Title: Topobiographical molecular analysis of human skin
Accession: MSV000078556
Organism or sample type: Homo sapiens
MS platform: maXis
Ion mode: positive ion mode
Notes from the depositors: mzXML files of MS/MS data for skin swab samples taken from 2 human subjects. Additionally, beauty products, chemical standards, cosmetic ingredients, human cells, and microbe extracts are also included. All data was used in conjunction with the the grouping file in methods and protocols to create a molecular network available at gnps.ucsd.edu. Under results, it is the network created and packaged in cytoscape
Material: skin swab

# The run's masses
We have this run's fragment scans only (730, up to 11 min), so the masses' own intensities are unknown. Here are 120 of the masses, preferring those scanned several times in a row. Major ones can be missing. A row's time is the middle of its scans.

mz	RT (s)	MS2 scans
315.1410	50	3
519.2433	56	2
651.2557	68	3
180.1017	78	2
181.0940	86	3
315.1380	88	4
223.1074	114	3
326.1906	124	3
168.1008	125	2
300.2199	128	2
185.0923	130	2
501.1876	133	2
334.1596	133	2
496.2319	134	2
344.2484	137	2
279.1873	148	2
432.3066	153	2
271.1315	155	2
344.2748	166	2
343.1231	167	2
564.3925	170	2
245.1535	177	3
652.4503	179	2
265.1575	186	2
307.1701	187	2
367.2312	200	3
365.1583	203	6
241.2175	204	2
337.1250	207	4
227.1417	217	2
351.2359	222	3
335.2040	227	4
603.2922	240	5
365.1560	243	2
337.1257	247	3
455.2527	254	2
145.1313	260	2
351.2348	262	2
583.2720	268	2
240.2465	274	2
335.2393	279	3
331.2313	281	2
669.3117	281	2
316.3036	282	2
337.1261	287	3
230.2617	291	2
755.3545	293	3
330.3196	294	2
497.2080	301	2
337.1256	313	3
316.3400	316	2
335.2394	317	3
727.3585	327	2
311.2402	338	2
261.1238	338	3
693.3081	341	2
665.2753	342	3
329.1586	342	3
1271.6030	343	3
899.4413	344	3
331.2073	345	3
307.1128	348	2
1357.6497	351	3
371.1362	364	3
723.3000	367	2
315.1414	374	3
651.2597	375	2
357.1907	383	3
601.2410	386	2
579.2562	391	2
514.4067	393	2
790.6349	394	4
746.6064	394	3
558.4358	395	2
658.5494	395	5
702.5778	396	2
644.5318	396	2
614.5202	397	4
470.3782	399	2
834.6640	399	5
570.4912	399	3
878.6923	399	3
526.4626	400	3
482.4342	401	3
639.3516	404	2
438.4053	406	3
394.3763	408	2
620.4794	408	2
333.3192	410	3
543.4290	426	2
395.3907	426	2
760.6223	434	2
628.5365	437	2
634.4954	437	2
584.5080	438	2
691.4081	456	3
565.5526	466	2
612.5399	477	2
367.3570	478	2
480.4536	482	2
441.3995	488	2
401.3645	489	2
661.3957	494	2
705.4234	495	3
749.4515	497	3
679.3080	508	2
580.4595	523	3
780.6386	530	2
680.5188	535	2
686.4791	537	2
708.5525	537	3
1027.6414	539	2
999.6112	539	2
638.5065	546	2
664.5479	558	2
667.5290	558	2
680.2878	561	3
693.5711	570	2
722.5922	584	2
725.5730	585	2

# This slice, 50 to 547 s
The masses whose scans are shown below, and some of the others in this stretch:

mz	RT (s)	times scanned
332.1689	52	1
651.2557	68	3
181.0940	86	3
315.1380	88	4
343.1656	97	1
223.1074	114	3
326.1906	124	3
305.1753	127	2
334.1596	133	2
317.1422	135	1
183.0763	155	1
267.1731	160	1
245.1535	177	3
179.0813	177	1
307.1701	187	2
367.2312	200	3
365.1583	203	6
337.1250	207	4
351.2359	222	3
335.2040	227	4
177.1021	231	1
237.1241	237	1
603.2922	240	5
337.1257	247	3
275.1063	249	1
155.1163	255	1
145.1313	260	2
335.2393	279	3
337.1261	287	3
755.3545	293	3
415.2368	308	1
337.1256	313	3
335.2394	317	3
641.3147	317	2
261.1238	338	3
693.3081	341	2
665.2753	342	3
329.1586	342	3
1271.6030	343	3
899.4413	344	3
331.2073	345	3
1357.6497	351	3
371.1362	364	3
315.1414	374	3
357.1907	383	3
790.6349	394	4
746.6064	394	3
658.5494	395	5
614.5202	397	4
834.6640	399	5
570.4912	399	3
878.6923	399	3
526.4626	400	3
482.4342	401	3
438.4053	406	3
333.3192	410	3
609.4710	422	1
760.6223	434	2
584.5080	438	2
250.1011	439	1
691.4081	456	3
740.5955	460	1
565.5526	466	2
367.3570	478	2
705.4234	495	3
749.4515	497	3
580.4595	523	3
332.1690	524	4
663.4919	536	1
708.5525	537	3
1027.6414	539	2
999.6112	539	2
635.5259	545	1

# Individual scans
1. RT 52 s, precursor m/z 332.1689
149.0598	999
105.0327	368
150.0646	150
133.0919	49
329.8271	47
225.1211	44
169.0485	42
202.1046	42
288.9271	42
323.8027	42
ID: Ion formula probably C15H26NO7+. The call may need more than this one scan. Estimated probability 0.55.
Fragment ions: m/z 202.1046 C9H16NO4+ (C6H10O3 lost); m/z 169.0485 C8H9O4+ (C7H17NO3 lost); m/z 149.0598 C9H9O2+; m/z 105.0327 C7H5O+

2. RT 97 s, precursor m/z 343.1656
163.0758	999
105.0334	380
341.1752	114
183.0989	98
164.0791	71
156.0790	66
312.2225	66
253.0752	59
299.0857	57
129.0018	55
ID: Ion C19H23N2O4+, likely [M+H]+ of C19H22N2O4; structure open. Estimated probability 0.75.
Fragment ions: m/z 183.0989 C10H15O3+ (C9H8N2O lost); m/z 163.0758 C10H11O2+ (C9H12N2O2 lost); m/z 156.0790 C11H10N+ (C8H13NO4 lost); m/z 105.0334 C7H5O+

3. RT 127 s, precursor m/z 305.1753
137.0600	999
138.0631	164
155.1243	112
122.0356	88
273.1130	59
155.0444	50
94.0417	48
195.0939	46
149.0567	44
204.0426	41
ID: Ion formula probably C18H25O4+. A better scan would help confirm this. Estimated probability 0.77.
Fragment ions: m/z 137.0600 C8H9O2+ (C10H16O2 lost)

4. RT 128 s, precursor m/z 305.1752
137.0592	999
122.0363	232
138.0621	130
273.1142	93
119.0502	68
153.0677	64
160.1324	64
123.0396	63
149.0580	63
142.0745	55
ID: Ion C18H25O4+, likely [M+H]+ of C18H24O4; structure open. Estimated probability 0.83.
Fragment ions: m/z 153.0677 C12H9+; m/z 149.0580 C9H9O2+ (C9H16O2 lost); m/z 137.0592 C8H9O2+ (C10H16O2 lost); m/z 119.0502 C8H7O+ (C10H18O3 lost)

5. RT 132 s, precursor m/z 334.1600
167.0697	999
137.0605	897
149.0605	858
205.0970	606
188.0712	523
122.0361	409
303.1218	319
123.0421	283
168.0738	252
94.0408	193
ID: Probably not a sample metabolite as such: calcium adduct ion, CaC12H31O6Na+. Estimated probability 0.51.

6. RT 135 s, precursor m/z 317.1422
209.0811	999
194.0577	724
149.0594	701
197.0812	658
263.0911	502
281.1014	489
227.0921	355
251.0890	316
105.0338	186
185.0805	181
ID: Probably not a sample metabolite as such: calcium adduct ion, CaC15H26O3Na+. Estimated probability 0.64.

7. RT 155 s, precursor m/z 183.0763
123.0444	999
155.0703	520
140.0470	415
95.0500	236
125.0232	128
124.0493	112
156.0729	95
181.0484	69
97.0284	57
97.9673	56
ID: Ion formula probably C8H11N2O3+. Estimated probability 0.51.
Fragment ions: m/z 125.0232 C6H5O3+ (C2H6N2 lost); m/z 123.0444 C7H7O2+ (CH4N2O lost); m/z 97.0284 C5H5O2+ (C3H6N2O lost); m/z 95.0500 C6H7O+ (C2H4N2O2 lost)

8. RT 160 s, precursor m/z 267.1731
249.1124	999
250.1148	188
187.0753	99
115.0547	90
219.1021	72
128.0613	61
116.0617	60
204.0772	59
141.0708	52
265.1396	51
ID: Probably not a sample metabolite as such: calcium adduct ion, CaC13H27N2O+. Estimated probability 0.50.

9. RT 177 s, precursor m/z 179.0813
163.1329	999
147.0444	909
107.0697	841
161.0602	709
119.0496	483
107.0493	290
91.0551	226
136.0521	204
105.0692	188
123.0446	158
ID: Ion formula probably C9H11N2O2+.

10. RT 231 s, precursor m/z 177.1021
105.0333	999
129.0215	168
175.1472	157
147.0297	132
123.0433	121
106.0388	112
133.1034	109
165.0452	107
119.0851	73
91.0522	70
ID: Ion formula probably C10H13N2O+. This ion alone may not settle the call. Estimated probability 0.71.
Fragment ions: m/z 119.0851 C9H11+ (CH2N2O lost); m/z 105.0333 C7H5O+ (C3H8N2 lost); m/z 91.0522 C7H7+ (C3H6N2O lost)

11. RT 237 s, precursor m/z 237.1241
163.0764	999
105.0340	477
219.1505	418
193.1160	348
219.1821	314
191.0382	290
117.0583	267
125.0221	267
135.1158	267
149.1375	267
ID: Ion formula probably C12H17N2O3+. A better scan would help confirm this.

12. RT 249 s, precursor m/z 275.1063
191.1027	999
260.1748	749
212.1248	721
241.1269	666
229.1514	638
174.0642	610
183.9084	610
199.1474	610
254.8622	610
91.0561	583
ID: Ion formula probably C19H15O2+. This ion alone may not settle the call.

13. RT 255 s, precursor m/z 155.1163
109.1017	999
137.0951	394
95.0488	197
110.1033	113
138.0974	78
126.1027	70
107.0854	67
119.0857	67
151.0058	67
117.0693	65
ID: Ion formula probably C8H15N2O+. A better scan would help confirm this.

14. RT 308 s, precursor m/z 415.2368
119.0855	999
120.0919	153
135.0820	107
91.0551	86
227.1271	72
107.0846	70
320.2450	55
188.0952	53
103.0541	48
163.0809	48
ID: Ion formula probably C27H31N2O2+. A better scan would help confirm this. Estimated probability 0.73.
Fragment ions: m/z 119.0855 C9H11+; m/z 107.0846 C8H11+; m/z 103.0541 C8H7+; m/z 91.0551 C7H7+

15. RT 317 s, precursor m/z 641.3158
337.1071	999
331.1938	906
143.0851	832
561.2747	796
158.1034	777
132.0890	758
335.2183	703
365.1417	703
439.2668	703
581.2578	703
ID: Ion formula probably C30H50NaO13+. This ion alone may not settle the call. Estimated probability 0.65.
Fragment ions: m/z 581.2578 C27H42NaO12+ (C3H8O lost); m/z 143.0851 C11H11+

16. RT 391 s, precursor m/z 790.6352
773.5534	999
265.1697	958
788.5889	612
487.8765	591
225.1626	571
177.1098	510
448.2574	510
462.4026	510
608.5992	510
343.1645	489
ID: Ion formula probably C44H89NO8P+. A better scan would help confirm this.

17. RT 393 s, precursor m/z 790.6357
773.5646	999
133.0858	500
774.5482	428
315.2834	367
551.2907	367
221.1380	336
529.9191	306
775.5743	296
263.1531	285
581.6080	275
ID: Ion formula probably C44H89NO8P+. A better scan would help confirm this.

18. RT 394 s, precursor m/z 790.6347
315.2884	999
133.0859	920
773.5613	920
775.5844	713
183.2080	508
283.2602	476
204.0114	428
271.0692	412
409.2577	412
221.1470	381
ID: Ion formula probably C44H89NO8P+. A better scan would help confirm this.

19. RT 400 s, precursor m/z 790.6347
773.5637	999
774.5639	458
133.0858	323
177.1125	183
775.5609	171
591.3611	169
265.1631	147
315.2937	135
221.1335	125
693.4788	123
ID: Ion formula probably C44H89NO8P+. A better scan would help confirm this.

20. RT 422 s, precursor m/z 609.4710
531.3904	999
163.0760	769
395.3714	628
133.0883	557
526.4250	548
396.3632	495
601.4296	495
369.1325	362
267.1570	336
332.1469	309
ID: Ion formula probably C34H66NaO7+. This ion alone may not settle the call.

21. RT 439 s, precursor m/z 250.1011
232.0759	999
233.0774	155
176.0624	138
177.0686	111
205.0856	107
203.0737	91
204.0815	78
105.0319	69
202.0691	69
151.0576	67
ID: Likely metal adduct ion. Estimated probability 0.75.

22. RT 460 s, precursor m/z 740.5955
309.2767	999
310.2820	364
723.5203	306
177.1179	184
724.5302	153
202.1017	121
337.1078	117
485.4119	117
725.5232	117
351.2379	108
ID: Ion formula probably C43H83NO6P+. This ion alone may not settle the call. Estimated probability 0.59.
Fragment ions: m/z 309.2767 C20H37O2+

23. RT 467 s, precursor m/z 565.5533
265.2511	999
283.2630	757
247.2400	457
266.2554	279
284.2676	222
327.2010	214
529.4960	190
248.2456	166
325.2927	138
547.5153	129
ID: Ion formula probably C37H73O3+. Estimated probability 0.58.
Fragment ions: m/z 283.2630 C18H35O2+; m/z 265.2511 C18H33O+; m/z 247.2400 C18H31+
Chance of each structure for C37H72O3 [M+H]+: 18-oxononadecan-7-yl octadecanoate, CCCCCCCCCCCCCCCCCC(=O)OC(CCCCCC)CCCCCCCCCCC(C)=O: 0.12; heptadecan-9-yl 9-oxoicosanoate, CCCCCCCCCCCC(=O)CCCCCCCC(=O)OC(CCCCCCCC)CCCCCCCC: 0.04; not listed: 0.84

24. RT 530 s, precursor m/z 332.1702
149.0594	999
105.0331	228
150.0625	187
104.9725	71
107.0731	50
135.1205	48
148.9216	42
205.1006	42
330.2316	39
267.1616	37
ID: Ion formula probably C15H26NO7+. The call may need more than this one scan. Estimated probability 0.51.
Fragment ions: m/z 149.0594 C9H9O2+; m/z 105.0331 C7H5O+

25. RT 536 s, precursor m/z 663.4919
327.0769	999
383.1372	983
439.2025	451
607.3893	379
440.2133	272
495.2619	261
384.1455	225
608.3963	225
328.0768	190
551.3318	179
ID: Ion formula probably C36H68N2NaO7+. The call may need more than this one scan. Much of the strong signal is not assigned to this ion.

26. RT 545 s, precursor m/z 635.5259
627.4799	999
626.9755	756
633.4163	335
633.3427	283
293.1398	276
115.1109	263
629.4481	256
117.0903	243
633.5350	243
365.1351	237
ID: Ion formula probably C39H71O6+. A better scan would help confirm this.

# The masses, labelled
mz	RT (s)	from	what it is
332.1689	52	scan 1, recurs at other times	tentatively C15H26NO7+ (perhaps background, or a peak's tail)
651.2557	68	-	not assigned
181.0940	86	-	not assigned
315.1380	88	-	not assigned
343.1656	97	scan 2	probably C19H22N2O4 [M+H]+
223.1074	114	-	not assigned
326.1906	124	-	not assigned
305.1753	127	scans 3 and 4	probably C18H24O4 [M+H]+
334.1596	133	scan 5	probably a calcium adduct ion
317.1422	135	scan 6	probably a calcium adduct ion
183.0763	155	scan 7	tentatively C8H11N2O3+
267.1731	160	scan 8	probably a calcium adduct ion
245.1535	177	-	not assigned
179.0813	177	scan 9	tentatively C9H11N2O2+
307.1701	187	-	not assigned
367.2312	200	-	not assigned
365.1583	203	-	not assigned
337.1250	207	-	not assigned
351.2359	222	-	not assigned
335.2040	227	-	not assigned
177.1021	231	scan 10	tentatively C10H13N2O+
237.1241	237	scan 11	tentatively C12H17N2O3+
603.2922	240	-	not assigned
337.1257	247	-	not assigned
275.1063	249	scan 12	tentatively C19H15O2+
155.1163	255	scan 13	tentatively C8H15N2O+
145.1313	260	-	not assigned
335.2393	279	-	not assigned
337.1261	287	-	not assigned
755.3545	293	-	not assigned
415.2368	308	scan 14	tentatively C27H31N2O2+
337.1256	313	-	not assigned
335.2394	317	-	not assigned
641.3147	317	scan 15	tentatively C30H50NaO13+
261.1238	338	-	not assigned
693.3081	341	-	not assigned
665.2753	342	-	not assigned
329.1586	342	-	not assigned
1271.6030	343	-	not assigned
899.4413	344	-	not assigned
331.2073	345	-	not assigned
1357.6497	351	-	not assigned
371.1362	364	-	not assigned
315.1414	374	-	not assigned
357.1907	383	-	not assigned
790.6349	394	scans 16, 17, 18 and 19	tentatively C44H89NO8P+, in a PEG-type series, so probably a contaminant
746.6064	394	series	likely an ethoxylated polymer, one of a series with steps of C2H4O
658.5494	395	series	likely an ethoxylated polymer, one of a series with steps of C2H4O
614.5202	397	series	likely an ethoxylated polymer, one of a series with steps of C2H4O
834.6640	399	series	likely an ethoxylated polymer, one of a series with steps of C2H4O
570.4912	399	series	likely an ethoxylated polymer, one of a series with steps of C2H4O
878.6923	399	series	likely an ethoxylated polymer, one of a series with steps of C2H4O
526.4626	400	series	likely an ethoxylated polymer, one of a series with steps of C2H4O
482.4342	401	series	likely an ethoxylated polymer, one of a series with steps of C2H4O
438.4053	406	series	likely an ethoxylated polymer, one of a series with steps of C2H4O
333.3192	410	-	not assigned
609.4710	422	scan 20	tentatively C34H66NaO7+
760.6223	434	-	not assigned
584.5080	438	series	likely an ethoxylated polymer, one of a series with steps of C2H4O
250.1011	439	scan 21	probably a metal adduct ion
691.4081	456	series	likely an ethoxylated polymer, one of a series with steps of C2H4O
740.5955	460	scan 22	tentatively C43H83NO6P+
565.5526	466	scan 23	tentatively C37H73O3+
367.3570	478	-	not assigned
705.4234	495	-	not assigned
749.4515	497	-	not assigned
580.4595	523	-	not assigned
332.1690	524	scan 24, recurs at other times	tentatively C15H26NO7+ (perhaps background, or a peak's tail)
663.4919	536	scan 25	tentatively C36H68N2NaO7+ (the spectrum may be mixed)
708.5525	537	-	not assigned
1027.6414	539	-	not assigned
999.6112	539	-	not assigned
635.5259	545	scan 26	tentatively C39H71O6+